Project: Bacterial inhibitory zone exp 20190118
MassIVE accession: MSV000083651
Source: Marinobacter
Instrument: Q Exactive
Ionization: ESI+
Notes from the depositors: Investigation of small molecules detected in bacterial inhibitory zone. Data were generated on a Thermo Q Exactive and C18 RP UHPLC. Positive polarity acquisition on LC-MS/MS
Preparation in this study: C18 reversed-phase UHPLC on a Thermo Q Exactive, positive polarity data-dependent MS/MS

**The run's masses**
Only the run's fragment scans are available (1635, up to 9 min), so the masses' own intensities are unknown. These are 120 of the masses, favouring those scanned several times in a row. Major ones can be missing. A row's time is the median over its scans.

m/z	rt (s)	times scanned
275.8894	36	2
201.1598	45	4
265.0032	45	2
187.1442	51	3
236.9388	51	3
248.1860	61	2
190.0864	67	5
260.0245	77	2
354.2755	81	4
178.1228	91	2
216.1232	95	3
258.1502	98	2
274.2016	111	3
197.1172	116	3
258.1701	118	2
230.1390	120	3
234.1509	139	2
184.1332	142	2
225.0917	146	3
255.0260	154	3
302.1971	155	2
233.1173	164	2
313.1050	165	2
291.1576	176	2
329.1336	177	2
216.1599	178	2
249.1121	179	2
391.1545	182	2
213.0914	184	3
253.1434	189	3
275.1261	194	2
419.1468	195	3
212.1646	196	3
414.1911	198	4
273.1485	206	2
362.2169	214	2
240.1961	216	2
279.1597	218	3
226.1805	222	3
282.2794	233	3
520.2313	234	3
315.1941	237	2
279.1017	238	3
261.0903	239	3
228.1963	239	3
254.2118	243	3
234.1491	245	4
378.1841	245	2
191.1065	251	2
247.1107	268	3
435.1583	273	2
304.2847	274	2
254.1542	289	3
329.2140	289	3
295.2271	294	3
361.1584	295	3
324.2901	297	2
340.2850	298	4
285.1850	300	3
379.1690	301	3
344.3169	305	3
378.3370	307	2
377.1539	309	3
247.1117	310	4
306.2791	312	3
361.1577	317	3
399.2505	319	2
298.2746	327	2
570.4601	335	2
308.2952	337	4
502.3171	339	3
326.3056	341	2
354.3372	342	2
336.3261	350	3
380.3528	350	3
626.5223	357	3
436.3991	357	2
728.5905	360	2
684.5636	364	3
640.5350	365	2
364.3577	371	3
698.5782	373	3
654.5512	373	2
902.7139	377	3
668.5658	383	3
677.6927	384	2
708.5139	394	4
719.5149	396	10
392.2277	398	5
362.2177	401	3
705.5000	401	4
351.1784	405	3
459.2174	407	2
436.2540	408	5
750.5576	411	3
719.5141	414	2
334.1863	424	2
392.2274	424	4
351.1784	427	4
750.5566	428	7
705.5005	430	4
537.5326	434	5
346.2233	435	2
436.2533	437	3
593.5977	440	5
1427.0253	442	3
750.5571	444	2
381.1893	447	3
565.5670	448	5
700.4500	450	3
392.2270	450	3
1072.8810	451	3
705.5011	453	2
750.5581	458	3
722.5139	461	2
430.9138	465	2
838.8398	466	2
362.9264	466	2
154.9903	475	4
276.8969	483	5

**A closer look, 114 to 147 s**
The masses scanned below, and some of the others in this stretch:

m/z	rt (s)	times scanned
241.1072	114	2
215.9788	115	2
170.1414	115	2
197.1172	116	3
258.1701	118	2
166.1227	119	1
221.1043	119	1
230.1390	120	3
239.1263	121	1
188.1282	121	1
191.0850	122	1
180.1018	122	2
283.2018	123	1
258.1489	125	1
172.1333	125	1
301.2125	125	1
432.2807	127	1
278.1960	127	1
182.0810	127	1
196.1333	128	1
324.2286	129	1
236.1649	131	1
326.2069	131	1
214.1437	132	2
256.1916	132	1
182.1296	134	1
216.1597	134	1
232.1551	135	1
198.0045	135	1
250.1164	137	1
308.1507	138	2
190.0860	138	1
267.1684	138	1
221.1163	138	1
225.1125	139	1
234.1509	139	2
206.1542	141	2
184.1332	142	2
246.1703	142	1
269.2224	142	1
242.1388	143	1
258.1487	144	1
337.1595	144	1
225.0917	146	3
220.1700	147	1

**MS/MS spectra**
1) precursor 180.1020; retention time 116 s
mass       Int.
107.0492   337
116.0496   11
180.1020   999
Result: Ion formula C10H14NO2+; adduct and structure open. (p = 0.99).
Peaks: 107.0492: C7H7O+ | 180.1020: C10H14NO2+ precursor

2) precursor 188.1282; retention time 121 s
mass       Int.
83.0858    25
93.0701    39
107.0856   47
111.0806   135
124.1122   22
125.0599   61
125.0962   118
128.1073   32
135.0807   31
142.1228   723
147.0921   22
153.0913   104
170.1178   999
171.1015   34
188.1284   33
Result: Likely formula C9H17NO3 ([M+H]+, ion C9H18NO3+). (p = 0.93). Likely class: Fatty Acyls.
Peaks: 107.0856: C8H11+ | 111.0806: C7H11O+ | 125.0599: C7H9O2+ | 125.0962: C8H13O+ | 142.1228: C8H16NO+ | 153.0913: C9H13O2+ | 170.1178: C9H16NO2+ | 188.1284: C9H18NO3+ precursor
Structure candidates for C9H17NO3 [M+H]+, most likely first: 9-amino-9-oxononanoic acid, NC(=O)CCCCCCCC(=O)O, p=52% | 8-amino-7-oxononanoic acid, CC(N)C(=O)CCCCCC(=O)O, p=7% | 8-amino-2-methyl-8-oxooctanoic acid, CC(CCCCCC(N)=O)C(=O)O, p=5% | other, p=36%

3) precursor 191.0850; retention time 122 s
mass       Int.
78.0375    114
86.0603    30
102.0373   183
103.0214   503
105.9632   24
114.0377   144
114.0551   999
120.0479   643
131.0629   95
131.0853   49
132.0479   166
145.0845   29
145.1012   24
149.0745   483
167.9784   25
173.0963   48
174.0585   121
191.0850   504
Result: Ion formula C7H15N2O2S+; adduct and structure open. (p = 1.00). Likely class: Carboxylic acids and derivatives.
Peaks: 78.0375: C2H8NS+ | 102.0373: C4H8NS+ | 103.0214: C4H7OS+ | 114.0377: C5H8NS+ | 114.0551: C5H8NO2+ | 120.0479: C4H10NOS+ | 131.0629: C5H11N2S+ | 132.0479: C5H10NOS+ | 149.0745: C5H13N2OS+ | 174.0585: C7H12NO2S+ | 191.0850: C7H15N2O2S+ precursor

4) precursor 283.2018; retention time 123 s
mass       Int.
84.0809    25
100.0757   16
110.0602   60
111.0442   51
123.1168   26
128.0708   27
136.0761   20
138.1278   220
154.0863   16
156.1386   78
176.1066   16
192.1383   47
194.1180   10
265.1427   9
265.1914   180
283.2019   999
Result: Ion formula C15H27N2O3+; adduct and structure open. (p = 0.99).
Peaks: 84.0809: C5H10N+ | 100.0757: C5H10NO+ | 110.0602: C6H8NO+ | 111.0442: C6H7O2+ | 123.1168: C9H15+ | 128.0708: C6H10NO2+ | 136.0761: C8H10NO+ | 138.1278: C9H16N+ | 154.0863: C8H12NO2+ | 156.1386: C9H18NO+ | 192.1383: C12H18NO+ | 194.1180: C11H16NO2+ | 265.1914: C15H25N2O2+ | 283.2019: C15H27N2O3+ precursor

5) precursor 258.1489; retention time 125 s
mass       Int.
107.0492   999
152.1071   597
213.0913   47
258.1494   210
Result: Likely formula C16H19NO2 ([M+H]+, ion C16H20NO2+). (p = 0.72).
Peaks: 107.0492: C7H7O+ | 152.1071: C9H14NO+ | 213.0913: C14H13O2+ | 258.1494: C16H20NO2+ precursor

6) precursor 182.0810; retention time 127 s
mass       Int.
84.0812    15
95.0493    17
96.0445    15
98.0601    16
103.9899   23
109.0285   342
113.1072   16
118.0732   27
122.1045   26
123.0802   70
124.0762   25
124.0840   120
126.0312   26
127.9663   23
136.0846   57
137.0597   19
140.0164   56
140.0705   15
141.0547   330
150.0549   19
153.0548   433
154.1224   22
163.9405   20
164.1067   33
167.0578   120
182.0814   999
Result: Ion formula C9H12NO3+; adduct and structure open. (p = 0.99).
Peaks: 109.0285: C6H5O2+ | 123.0802: C8H11O+ | 124.0762: C7H10NO+ | 137.0597: C8H9O2+ | 141.0547: C7H9O3+ | 150.0549: C8H8NO2+ | 153.0548: C8H9O3+ | 167.0578: C8H9NO3+• | 182.0814: C9H12NO3+ precursor

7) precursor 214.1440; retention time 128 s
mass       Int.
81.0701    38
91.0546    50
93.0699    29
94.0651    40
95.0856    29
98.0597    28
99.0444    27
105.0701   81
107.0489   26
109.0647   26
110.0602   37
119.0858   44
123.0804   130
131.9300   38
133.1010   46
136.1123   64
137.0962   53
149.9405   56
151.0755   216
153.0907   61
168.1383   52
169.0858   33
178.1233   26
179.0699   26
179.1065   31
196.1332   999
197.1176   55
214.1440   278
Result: Likely formula C11H19NO3 ([M+H]+, ion C11H20NO3+). (p = 0.82).
Peaks: 91.0546: C7H7+ | 94.0651: C6H8N+ | 105.0701: C8H9+ | 119.0858: C9H11+ | 123.0804: C8H11O+ | 133.1010: C10H13+ | 136.1123: C9H14N+ | 137.0962: C9H13O+ | 151.0755: C9H11O2+ | 153.0907: C9H13O2+ | 168.1383: C10H18NO+ | 196.1332: C11H18NO2+ | 197.1176: C11H17O3+ | 214.1440: C11H20NO3+ precursor

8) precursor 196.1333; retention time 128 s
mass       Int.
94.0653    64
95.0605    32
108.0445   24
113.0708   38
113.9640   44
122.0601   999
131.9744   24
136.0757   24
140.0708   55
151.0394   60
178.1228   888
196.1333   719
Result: Ion formula C11H18NO2+; adduct and structure open. (p = 1.00).
Peaks: 94.0653: C6H8N+ | 122.0601: C7H8NO+ | 140.0708: C7H10NO2+ | 178.1228: C11H16NO+ | 196.1333: C11H18NO2+ precursor

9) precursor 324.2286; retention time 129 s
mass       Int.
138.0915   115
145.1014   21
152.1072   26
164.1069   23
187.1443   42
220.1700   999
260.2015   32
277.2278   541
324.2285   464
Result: Best ion formula, uncertain: C17H30N3O3+. (p = 0.81).
Peaks: 138.0915: C8H12NO+ | 187.1443: C9H19N2O2+ | 220.1700: C14H22NO+ | 324.2285: C17H30N3O3+ precursor

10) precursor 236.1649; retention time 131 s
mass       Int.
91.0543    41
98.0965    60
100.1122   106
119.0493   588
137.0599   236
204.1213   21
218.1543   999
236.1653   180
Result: Likely formula C14H21NO2 ([M+H]+, ion C14H22NO2+). (p = 0.97).
Peaks: 91.0543: C7H7+ | 98.0965: C6H12N+ | 100.1122: C6H14N+ | 119.0493: C8H7O+ | 137.0599: C8H9O2+ | 218.1543: C14H20NO+ | 236.1653: C14H22NO2+ precursor

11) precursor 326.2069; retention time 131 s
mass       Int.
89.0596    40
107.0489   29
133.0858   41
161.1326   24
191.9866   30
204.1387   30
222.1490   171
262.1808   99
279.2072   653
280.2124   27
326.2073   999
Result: Best formula C16H27N3O4 as [M+H]+; not identified further.
Peaks: 107.0489: C7H7O+ | 204.1387: C13H18NO+ | 222.1490: C13H20NO2+ | 326.2073: C16H28N3O4+ precursor

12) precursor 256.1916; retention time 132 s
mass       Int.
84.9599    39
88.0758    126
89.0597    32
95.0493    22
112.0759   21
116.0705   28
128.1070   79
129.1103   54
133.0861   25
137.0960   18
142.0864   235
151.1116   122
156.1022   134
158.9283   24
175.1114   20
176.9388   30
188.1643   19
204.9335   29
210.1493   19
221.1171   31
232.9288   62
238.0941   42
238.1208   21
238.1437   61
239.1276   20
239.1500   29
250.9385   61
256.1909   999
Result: Ion formula C14H26NO3+; adduct and structure open. (p = 0.98).
Peaks: 88.0758: C4H10NO+ | 95.0493: C6H7O+ | 112.0759: C6H10NO+ | 116.0705: C5H10NO2+ | 128.1070: C7H14NO+ | 137.0960: C9H13O+ | 142.0864: C7H12NO2+ | 151.1116: C10H15O+ | 156.1022: C8H14NO2+ | 175.1114: C12H15O+ | 188.1643: C10H22NO2+ | 210.1493: C12H20NO2+ | 256.1909: C14H26NO3+ precursor

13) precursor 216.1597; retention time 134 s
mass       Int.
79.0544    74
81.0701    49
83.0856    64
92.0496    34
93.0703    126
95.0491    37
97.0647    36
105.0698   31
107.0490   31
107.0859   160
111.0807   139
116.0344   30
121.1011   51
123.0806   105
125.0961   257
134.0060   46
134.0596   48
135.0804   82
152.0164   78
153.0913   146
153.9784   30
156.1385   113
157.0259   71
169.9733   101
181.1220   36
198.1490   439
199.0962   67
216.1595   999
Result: Ion formula C11H22NO3+; adduct and structure open. (p = 0.99).
Peaks: 79.0544: C6H7+ | 81.0701: C6H9+ | 83.0856: C6H11+ | 93.0703: C7H9+ | 95.0491: C6H7O+ | 97.0647: C6H9O+ | 105.0698: C8H9+ | 107.0490: C7H7O+ | 107.0859: C8H11+ | 111.0807: C7H11O+ | 121.1011: C9H13+ | 123.0806: C8H11O+ | 125.0961: C8H13O+ | 135.0804: C9H11O+ | 153.0913: C9H13O2+ | 156.1385: C9H18NO+ | 181.1220: C11H17O2+ | 198.1490: C11H20NO2+ | 216.1595: C11H22NO3+ precursor

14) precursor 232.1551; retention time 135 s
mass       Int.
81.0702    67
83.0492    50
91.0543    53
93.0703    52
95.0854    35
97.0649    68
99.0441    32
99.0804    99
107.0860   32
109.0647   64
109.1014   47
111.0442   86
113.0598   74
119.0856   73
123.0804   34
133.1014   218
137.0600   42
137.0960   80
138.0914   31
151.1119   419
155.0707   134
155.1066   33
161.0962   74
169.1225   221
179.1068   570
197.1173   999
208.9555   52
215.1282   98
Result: Likely formula C11H18O4 ([M+NH4]+, ion C11H22NO4+). (p = 0.99).
Peaks: 81.0702: C6H9+ | 83.0492: C5H7O+ | 91.0543: C7H7+ | 93.0703: C7H9+ | 97.0649: C6H9O+ | 99.0804: C6H11O+ | 109.0647: C7H9O+ | 109.1014: C8H13+ | 111.0442: C6H7O2+ | 113.0598: C6H9O2+ | 119.0856: C9H11+ | 133.1014: C10H13+ | 137.0600: C8H9O2+ | 137.0960: C9H13O+ | 151.1119: C10H15O+ | 155.0707: C8H11O3+ | 161.0962: C11H13O+ | 169.1225: C10H17O2+ | 179.1068: C11H15O2+ | 197.1173: C11H17O3+ | 215.1282: C11H19O4+

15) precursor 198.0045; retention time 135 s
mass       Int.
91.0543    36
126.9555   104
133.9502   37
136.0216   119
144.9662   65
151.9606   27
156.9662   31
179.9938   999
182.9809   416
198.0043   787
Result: Likely formula C8H7NOS2 ([M+H]+, ion C8H8NOS2+). (p = 0.98).
Peaks: 126.9555: C4HNS2+• | 136.0216: C7H6NS+ | 179.9938: C8H6NS2+ | 182.9809: C7H5NOS2+• | 198.0043: C8H8NOS2+ precursor
Structure candidates for C8H7NOS2 [M+H]+, most likely first: 2-methylsulfinyl-1,3-benzothiazole, CS(=O)c1nc2ccccc2s1 (in silico), p=20% | other, p=80%

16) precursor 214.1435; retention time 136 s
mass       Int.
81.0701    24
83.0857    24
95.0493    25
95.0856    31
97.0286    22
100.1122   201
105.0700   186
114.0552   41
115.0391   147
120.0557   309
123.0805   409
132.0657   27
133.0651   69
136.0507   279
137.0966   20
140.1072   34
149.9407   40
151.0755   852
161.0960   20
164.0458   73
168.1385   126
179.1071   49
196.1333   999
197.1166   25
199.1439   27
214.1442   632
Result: Ion formula C11H20NO3+; adduct and structure open. (p = 1.00).
Peaks: 100.1122: C6H14N+ | 105.0700: C8H9+ | 114.0552: C5H8NO2+ | 115.0391: C5H7O3+ | 123.0805: C8H11O+ | 133.0651: C9H9O+ | 151.0755: C9H11O2+ | 168.1385: C10H18NO+ | 179.1071: C11H15O2+ | 196.1333: C11H18NO2+ | 214.1442: C11H20NO3+ precursor

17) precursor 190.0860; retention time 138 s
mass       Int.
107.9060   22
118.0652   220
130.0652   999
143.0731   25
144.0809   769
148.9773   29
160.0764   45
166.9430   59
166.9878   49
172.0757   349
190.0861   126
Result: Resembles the [M+H]+ spectrum of Indolelactic acid (O=C(O)C(O)Cc1c[nH]c2ccccc12, m/z 206.0812); the precursor differs by -O. Formula C11H11NO2, [M+H]+. The scaffold is a hypothesis.
Peaks: 118.0652: C8H8N+ | 130.0652: C9H8N+ | 144.0809: C10H10N+ | 160.0764: C10H10NO+ | 172.0757: C11H10NO+ | 190.0861: C11H12NO2+ precursor

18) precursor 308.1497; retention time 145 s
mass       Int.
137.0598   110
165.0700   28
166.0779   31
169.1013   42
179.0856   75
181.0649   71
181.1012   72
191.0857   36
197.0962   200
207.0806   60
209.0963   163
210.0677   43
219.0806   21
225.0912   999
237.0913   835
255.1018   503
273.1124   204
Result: Ion formula C16H22NO5+; adduct and structure open. (p = 1.00).
Peaks: 137.0598: C8H9O2+ | 169.1013: C13H13+ | 179.0856: C14H11+ | 181.0649: C13H9O+ | 181.1012: C14H13+ | 197.0962: C14H13O+ | 207.0806: C15H11O+ | 209.0963: C15H13O+ | 225.0912: C15H13O2+ | 237.0913: C16H13O2+ | 255.1018: C16H15O3+ | 273.1124: C16H17O4+
Structure candidates for C16H18O5 [M+NH4]+, most likely first: OCc1cc(Cc2cc(CO)c(O)c(CO)c2)ccc1O, p=13% | OCc1cc(Cc2cccc(CO)c2O)cc(CO)c1O, p=8% | OCc1cc(CO)c(O)c(Cc2cccc(CO)c2O)c1, p=8% | OCc1cccc(Oc2cccc(CO)c2CO)c1CO, p=3% | other, p=68%

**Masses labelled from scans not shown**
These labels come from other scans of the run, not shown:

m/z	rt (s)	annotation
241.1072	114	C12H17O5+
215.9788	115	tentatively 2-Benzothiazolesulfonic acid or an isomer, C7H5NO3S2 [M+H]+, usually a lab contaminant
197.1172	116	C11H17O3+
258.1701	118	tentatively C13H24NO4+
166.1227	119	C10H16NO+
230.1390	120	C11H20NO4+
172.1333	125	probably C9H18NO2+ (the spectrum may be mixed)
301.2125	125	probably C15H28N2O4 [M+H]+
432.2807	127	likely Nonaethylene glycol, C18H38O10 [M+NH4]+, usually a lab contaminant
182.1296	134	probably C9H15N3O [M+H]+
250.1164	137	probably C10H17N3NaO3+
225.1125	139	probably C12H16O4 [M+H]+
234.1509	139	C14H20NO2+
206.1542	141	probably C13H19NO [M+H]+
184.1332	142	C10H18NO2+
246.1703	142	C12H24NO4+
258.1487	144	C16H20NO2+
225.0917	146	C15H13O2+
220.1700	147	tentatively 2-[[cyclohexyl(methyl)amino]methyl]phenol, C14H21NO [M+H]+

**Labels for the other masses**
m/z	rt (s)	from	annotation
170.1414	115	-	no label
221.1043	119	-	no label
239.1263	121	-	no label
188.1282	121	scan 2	probably C9H17NO3 [M+H]+
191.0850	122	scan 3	C7H15N2O2S+
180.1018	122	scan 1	C10H14NO2+
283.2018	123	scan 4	C15H27N2O3+
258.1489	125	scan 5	probably C16H19NO2 [M+H]+
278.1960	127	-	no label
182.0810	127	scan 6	C9H12NO3+
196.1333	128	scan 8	C11H18NO2+
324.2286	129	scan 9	tentatively C17H30N3O3+
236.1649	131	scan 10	probably C14H21NO2 [M+H]+
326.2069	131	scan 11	probably C16H27N3O4 [M+H]+
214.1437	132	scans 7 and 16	probably C11H19NO3 [M+H]+
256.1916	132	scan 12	C14H26NO3+
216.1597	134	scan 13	C11H22NO3+
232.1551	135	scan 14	probably C11H18O4 [M+NH4]+
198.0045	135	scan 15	probably C8H7NOS2 [M+H]+
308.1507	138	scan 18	C16H22NO5+
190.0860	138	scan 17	probably C11H11NO2 [M+H]+
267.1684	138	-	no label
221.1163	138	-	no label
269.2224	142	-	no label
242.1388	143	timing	probably [M+NH4]+ of the molecule that gives 225.1125 (C12H16O4)
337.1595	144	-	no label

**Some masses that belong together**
- At 139 s, 2 masses probably come from one molecule, C12H16O4: 225.1125 [M+H]+ and 242.1388 [M+NH4]+.